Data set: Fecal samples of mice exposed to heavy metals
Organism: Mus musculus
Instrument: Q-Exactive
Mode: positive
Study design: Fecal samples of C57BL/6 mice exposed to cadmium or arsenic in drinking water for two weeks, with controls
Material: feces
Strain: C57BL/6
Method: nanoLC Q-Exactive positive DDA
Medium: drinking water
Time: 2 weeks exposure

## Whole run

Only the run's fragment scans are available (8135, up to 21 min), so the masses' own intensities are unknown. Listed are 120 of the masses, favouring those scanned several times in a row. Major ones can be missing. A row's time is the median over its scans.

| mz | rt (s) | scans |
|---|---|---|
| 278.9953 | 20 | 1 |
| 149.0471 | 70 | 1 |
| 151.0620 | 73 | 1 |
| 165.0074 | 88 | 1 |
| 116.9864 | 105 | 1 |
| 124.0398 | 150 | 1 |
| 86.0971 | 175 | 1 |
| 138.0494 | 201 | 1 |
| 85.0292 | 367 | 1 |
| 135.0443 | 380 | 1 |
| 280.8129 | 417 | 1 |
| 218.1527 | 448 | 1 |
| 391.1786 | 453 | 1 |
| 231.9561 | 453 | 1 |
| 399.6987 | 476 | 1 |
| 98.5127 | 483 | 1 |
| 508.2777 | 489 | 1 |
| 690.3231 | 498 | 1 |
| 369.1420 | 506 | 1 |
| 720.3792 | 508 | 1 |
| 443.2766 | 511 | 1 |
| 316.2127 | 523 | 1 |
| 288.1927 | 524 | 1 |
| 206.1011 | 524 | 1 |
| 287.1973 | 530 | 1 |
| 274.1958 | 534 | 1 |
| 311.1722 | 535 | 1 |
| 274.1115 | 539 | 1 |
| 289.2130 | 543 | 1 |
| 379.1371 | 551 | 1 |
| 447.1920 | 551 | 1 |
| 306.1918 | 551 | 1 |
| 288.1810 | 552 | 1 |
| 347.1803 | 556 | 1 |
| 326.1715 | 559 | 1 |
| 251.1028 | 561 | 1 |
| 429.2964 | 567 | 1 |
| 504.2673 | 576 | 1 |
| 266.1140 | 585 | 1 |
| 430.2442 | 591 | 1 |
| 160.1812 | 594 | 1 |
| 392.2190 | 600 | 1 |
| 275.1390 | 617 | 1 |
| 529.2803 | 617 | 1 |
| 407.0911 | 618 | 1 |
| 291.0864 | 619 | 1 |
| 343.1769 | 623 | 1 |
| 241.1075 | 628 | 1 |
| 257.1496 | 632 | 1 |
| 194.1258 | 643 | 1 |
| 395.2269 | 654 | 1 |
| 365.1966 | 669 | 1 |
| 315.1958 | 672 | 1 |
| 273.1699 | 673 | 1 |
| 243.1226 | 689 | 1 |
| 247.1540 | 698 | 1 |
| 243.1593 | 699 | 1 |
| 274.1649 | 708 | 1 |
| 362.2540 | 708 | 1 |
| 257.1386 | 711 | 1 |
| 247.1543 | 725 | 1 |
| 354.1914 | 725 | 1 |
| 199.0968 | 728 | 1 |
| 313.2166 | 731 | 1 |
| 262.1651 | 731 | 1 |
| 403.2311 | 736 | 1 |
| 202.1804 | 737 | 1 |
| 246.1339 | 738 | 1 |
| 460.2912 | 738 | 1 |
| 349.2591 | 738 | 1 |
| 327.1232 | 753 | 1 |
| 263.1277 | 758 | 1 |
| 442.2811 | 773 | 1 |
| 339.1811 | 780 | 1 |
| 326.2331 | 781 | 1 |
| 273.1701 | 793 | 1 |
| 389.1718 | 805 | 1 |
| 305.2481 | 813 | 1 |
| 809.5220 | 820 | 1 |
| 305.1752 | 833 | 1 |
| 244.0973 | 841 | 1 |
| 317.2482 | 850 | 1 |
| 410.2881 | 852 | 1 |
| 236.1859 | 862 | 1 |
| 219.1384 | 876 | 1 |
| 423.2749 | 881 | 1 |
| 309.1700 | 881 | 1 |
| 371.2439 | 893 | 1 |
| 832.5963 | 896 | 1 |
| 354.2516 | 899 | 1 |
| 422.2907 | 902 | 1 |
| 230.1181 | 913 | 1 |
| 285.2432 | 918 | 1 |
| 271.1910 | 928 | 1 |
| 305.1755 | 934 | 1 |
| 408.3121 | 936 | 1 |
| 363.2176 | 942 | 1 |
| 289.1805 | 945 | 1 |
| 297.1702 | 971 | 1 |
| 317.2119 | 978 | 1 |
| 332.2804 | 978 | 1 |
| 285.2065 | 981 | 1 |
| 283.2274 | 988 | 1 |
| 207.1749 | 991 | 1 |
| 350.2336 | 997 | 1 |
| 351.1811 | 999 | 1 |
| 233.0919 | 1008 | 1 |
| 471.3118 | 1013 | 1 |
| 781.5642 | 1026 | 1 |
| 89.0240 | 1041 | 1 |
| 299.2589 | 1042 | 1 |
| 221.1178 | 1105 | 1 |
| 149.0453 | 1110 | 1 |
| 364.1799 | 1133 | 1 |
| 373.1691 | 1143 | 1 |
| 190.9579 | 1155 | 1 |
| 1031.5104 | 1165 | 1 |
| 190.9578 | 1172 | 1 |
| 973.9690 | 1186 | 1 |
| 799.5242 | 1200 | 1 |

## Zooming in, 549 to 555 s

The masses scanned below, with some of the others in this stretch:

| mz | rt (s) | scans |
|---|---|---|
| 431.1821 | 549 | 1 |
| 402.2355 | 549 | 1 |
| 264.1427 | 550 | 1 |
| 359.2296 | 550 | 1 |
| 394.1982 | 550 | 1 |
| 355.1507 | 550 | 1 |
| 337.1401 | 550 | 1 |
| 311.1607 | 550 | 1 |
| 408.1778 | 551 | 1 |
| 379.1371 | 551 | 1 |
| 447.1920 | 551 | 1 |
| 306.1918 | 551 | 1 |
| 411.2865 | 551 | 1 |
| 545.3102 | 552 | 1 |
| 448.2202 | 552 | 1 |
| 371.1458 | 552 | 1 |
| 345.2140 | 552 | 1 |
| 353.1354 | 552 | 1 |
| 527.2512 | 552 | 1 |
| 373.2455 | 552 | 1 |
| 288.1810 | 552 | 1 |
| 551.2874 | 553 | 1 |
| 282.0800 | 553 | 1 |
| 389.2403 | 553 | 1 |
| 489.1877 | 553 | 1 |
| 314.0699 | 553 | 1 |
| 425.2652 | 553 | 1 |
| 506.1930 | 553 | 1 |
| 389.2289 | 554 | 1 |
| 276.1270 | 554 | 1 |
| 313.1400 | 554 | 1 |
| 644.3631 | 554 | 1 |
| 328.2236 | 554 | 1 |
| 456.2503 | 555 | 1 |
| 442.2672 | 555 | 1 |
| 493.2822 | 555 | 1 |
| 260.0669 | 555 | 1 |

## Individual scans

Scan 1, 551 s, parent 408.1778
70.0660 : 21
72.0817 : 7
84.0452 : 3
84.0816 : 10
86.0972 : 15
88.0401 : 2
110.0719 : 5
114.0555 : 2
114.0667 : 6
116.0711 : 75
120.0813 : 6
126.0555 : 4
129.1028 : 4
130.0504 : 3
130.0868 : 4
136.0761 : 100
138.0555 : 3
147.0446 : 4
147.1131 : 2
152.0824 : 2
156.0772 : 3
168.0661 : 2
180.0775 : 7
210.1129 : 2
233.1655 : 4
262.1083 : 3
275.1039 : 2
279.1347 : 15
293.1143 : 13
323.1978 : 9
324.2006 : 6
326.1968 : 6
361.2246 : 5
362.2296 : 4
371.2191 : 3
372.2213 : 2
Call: Neutral losses: C5H7NO3 to 279.1347. Fragment formulas: 136.0761 C8H10NO+, 116.0711 C5H10NO2+. Ion C19H26N3O7+, likely [M+H]+ of C19H25N3O7; structure open. (p = 0.96).
Ranked candidates for C19H25N3O7 [M+H]+:
- NC(CCC(=O)NC(Cc1ccc(O)cc1)C(=O)N1CCCC1C(=O)O)C(=O)O (in silico): 0.13
- Tyr-Glu-Pro, NC(Cc1ccc(O)cc1)C(=O)NC(CCC(=O)O)C(=O)N1CCCC1C(=O)O: 0.04
- something else: 0.83

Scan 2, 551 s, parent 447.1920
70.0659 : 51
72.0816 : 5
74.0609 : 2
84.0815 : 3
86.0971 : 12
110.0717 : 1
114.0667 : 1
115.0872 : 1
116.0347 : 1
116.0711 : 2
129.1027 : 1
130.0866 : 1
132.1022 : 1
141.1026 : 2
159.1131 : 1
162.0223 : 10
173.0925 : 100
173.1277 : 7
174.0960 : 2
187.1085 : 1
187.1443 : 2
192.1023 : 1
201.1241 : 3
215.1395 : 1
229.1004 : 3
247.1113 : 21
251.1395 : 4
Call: Assigned ions: 247.1113 C10H19N2O3S+, 173.0925 C7H13N2O3+, 162.0223 C5H8NO3S+, 86.0971 C5H12N+, 72.0816 C4H10N+, 70.0659 C4H8N+. Best ion formula, uncertain: C18H31N4O7S+. (p = 0.51)

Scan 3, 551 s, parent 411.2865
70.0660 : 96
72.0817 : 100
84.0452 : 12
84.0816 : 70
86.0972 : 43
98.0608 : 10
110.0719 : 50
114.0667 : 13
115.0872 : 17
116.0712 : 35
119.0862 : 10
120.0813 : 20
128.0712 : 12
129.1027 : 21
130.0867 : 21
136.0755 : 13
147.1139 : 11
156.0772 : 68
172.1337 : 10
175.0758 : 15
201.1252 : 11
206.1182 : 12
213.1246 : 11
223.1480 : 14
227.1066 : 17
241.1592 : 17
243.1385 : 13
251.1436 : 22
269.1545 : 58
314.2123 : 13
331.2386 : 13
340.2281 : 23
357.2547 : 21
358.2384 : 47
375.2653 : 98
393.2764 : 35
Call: Neutral losses: H2O to 393.2764, 2 H2O to 375.2653, 3 H2O to 357.2547. Fragment formulas: 375.2653 C22H35N2O3+, 72.0817 C4H10N+. Ion C22H39N2O5+, likely [M+H]+ of C22H38N2O5; structure open. (p = 0.80)

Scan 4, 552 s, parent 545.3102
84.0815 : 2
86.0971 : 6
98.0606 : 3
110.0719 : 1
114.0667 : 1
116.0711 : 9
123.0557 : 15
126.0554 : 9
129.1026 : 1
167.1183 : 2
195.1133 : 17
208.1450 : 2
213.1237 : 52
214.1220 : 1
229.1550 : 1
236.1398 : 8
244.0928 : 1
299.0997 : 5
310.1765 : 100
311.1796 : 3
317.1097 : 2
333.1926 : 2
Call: Ion C27H41N6O6+, likely [M+H]+ of C27H40N6O6; structure open. (p = 0.78)

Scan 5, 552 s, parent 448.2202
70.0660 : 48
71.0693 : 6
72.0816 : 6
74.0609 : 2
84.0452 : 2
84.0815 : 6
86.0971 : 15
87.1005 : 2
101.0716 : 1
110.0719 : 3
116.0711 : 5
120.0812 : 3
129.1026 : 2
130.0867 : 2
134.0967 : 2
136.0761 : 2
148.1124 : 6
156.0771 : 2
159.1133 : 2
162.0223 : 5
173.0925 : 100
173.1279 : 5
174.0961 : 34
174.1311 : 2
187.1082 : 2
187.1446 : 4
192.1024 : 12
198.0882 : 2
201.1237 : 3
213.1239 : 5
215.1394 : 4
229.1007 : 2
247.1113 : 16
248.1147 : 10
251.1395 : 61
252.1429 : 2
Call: Fragments: 251.1395 C13H19N2O3+, 192.1024 C11H14NO2+, 173.0925 C7H13N2O3+, 86.0971 C5H12N+, 84.0815 C5H10N+, 70.0660 C4H8N+. Best ion formula, uncertain: C21H30N5O6+. (p = 0.63)

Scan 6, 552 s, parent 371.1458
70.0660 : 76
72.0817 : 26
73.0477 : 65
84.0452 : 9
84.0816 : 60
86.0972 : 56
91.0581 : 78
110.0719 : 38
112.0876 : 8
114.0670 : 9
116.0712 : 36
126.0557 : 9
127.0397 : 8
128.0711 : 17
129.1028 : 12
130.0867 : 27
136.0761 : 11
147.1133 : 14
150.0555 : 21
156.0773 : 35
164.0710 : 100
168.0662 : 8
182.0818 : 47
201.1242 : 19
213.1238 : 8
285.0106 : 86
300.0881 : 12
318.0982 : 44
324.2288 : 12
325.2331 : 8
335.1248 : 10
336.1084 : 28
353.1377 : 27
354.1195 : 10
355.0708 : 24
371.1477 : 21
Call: Neutral losses: H2O + NH3 to 336.1084, 2 H2O to 335.1248. Best ion formula, uncertain: C16H23N2O8+. This ion alone may not settle the call. (p = 0.82)

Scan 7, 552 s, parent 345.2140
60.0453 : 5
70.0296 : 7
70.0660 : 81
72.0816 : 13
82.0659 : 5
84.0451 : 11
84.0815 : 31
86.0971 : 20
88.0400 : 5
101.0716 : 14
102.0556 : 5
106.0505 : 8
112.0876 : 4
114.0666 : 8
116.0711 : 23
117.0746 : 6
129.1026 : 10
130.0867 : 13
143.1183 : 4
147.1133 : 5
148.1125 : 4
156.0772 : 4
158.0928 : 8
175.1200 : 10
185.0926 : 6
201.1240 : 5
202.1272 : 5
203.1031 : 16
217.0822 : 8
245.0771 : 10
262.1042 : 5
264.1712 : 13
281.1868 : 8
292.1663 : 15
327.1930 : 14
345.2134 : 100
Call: Ion C15H29N4O5+, likely [M+H]+ of C15H28N4O5; structure open. A better scan would help confirm this. (p = 0.92).
Ranked candidates for C15H28N4O5 [M+H]+:
- CCC(C)C(NC(=O)CN)C(=O)NCC(=O)NC(C(=O)O)C(C)C (in silico): 0.06
- CC(C)CC(NC(=O)CN)C(=O)NCC(=O)NC(C(=O)O)C(C)C (in silico): 0.05
- something else: 0.89

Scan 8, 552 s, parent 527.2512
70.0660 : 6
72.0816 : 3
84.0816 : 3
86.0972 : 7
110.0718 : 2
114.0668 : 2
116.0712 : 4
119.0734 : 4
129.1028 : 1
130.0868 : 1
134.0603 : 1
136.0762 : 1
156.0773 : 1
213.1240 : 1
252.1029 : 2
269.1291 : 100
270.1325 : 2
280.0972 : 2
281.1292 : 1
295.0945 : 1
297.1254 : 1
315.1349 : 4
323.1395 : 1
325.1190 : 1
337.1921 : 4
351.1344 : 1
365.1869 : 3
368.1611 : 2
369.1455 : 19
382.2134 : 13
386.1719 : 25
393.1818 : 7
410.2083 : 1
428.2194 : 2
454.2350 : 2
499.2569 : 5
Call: Ion C27H35N4O7+, likely [M+H]+ of C27H34N4O7; structure open. (p = 0.99) Likely class: Carboxylic acids and derivatives.

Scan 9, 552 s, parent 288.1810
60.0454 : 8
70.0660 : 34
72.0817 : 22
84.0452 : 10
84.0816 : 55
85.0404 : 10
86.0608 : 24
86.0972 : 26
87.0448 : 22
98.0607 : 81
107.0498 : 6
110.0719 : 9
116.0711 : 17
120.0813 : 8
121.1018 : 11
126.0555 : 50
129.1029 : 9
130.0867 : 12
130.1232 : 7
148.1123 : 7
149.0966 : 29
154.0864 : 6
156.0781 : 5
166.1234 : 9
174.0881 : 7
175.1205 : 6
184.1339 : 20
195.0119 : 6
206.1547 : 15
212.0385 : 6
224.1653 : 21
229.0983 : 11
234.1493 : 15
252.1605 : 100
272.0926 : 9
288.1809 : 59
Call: Neutral losses: 2 H2O to 252.1605, 3 H2O to 234.1493, CH2O2 + H2O to 224.1653. Ion C14H26NO5+, likely [M+H]+ of C14H25NO5; structure open. (p = 0.87)

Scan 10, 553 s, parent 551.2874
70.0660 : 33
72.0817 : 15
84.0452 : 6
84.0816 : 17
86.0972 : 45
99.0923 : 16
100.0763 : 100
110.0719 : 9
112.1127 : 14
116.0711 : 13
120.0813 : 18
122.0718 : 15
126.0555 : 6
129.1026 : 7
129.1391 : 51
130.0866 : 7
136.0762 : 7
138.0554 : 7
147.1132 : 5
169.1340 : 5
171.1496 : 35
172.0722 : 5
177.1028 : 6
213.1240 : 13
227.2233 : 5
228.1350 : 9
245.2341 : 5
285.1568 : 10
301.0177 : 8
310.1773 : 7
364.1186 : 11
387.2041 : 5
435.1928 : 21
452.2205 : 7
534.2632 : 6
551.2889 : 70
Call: Fragments with one fitting formula: 129.1391 C7H17N2+, 120.0813 C8H10N+, 100.0763 C5H10NO+, 86.0972 C5H12N+, 70.0660 C4H8N+. Often a marker: 120.0813 (phenylalanine immonium), 86.0972 (leucine or isoleucine immonium), 70.0660 (proline immonium); isomers are possible. Formula candidates: C30H39N4O6+, score 0.39.

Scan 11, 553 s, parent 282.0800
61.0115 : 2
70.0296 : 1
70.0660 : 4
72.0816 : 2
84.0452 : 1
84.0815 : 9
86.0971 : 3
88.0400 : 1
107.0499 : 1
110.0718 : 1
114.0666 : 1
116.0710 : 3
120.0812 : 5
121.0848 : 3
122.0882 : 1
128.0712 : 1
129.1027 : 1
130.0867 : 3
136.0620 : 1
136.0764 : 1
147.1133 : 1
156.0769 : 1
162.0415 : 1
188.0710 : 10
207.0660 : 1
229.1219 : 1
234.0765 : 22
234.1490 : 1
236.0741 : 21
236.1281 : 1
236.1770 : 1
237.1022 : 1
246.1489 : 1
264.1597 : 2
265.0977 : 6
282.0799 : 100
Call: Neutral losses: CH2O2 to 236.0741, CH4S to 234.0765. Fragments: 236.0741 C12H14NO2S+, 234.0765 C12H12NO4+, 188.0710 C11H10NO2+. Best ion formula, uncertain: C13H16NO4S+. (p = 0.58)

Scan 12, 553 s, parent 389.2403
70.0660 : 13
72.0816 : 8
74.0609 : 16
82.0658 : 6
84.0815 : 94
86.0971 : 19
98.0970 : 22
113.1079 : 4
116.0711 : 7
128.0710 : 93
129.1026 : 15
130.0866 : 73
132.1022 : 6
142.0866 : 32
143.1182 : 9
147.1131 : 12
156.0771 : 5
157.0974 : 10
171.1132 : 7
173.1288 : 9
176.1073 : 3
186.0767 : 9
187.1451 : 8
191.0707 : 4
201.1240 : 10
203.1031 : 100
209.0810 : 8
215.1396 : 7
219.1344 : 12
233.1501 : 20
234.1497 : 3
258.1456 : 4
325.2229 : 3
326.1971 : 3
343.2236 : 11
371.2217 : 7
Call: Assigned ions: 203.1031 C8H15N2O4+, 142.0866 C7H12NO2+, 130.0866 C6H12NO2+, 128.0710 C6H10NO2+, 98.0970 C6H12N+, 84.0815 C5H10N+. Best ion formula, uncertain: C17H33N4O6+. (p = 0.69)

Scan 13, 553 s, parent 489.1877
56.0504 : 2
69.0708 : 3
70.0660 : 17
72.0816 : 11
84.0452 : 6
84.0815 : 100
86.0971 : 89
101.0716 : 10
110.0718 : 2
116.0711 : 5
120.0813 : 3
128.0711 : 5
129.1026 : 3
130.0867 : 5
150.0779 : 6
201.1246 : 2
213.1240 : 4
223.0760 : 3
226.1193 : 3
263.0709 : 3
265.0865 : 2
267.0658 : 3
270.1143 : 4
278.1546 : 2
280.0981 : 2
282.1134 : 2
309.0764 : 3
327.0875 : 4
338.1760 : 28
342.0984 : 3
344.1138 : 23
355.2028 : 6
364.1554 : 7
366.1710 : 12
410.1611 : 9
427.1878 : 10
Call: Fragments with one fitting formula: 101.0716 C4H9N2O+, 86.0971 C5H12N+, 84.0815 C5H10N+, 72.0816 C4H10N+, 70.0660 C4H8N+. Often a marker: 86.0971 (leucine or isoleucine immonium), 84.0815 (lysine or pipecolate immonium), 70.0660 (proline immonium); isomers are possible. Formula candidates: C24H29N2O9+, score 0.41.

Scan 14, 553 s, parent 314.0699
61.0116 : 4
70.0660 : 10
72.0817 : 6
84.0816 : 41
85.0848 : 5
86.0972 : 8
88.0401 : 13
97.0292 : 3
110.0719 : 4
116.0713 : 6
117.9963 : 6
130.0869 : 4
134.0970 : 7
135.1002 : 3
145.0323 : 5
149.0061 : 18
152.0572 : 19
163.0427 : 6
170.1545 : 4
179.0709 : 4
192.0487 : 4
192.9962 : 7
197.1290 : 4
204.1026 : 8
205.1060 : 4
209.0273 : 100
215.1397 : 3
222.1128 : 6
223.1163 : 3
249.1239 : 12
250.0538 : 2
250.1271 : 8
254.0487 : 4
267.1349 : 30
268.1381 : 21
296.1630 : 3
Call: Ion C13H16NO6S+, likely [M+H]+ of C13H15NO6S; structure open. (p = 0.80)

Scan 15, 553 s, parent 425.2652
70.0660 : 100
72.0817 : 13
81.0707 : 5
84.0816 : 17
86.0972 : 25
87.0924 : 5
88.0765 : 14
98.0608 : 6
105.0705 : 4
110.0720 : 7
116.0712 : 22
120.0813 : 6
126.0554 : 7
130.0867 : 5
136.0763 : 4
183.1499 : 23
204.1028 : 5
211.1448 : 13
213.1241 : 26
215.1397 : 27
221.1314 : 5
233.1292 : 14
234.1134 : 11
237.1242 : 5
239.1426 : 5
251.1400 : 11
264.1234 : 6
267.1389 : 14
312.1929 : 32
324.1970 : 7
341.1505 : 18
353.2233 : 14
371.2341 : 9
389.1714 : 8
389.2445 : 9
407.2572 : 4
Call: Assigned ions: 215.1397 C10H19N2O3+, 213.1241 C10H17N2O3+, 86.0972 C5H12N+, 70.0660 C4H8N+. Ion C22H37N2O6+, likely [M+H]+ of C22H36N2O6; structure open. (p = 0.83)

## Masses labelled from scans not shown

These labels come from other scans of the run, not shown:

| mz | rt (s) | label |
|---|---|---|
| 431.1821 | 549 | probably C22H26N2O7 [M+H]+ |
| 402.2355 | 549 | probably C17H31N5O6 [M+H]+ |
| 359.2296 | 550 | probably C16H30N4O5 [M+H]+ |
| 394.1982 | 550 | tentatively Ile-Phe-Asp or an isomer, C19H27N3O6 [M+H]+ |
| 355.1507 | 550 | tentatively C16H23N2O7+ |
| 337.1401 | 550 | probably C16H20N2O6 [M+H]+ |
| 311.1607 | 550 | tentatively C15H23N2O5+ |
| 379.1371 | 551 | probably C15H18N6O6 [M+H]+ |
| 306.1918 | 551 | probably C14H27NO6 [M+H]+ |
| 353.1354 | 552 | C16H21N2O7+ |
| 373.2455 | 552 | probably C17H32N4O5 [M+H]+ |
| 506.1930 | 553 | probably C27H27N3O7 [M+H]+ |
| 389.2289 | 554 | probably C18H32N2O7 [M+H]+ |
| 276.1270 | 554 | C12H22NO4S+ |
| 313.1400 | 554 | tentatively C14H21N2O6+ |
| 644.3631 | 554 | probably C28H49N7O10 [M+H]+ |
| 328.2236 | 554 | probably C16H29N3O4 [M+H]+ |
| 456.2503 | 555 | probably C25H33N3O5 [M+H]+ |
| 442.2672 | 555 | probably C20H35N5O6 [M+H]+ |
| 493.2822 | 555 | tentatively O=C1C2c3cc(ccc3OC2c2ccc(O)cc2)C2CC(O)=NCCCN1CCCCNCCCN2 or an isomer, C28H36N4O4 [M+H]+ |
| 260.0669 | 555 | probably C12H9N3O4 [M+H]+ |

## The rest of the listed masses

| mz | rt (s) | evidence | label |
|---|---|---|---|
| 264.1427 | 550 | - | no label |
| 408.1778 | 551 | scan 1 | probably C19H25N3O7 [M+H]+ |
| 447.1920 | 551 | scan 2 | tentatively C18H31N4O7S+ |
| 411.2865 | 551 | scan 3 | probably C22H38N2O5 [M+H]+ |
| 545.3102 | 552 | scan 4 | probably C27H40N6O6 [M+H]+ |
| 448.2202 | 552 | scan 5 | tentatively C21H30N5O6+ |
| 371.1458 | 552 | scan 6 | tentatively C16H23N2O8+ |
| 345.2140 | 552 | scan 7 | probably C15H28N4O5 [M+H]+ |
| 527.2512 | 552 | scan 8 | probably C27H34N4O7 [M+H]+ |
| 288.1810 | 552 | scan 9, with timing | probably [M+H-H2O]+ of the molecule that gives 306.1918 (C14H27NO6) |
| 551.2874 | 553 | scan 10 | no label |
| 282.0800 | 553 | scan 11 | tentatively C13H16NO4S+ |
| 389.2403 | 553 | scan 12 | tentatively C17H33N4O6+ |
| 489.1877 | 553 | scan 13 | no label |
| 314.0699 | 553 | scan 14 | probably C13H15NO6S [M+H]+ |
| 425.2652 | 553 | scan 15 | probably C22H36N2O6 [M+H]+ |

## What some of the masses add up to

- At 551 s, 2 masses probably come from one molecule, C14H27NO6: 306.1918 [M+H]+ and 288.1810 [M+H-H2O]+.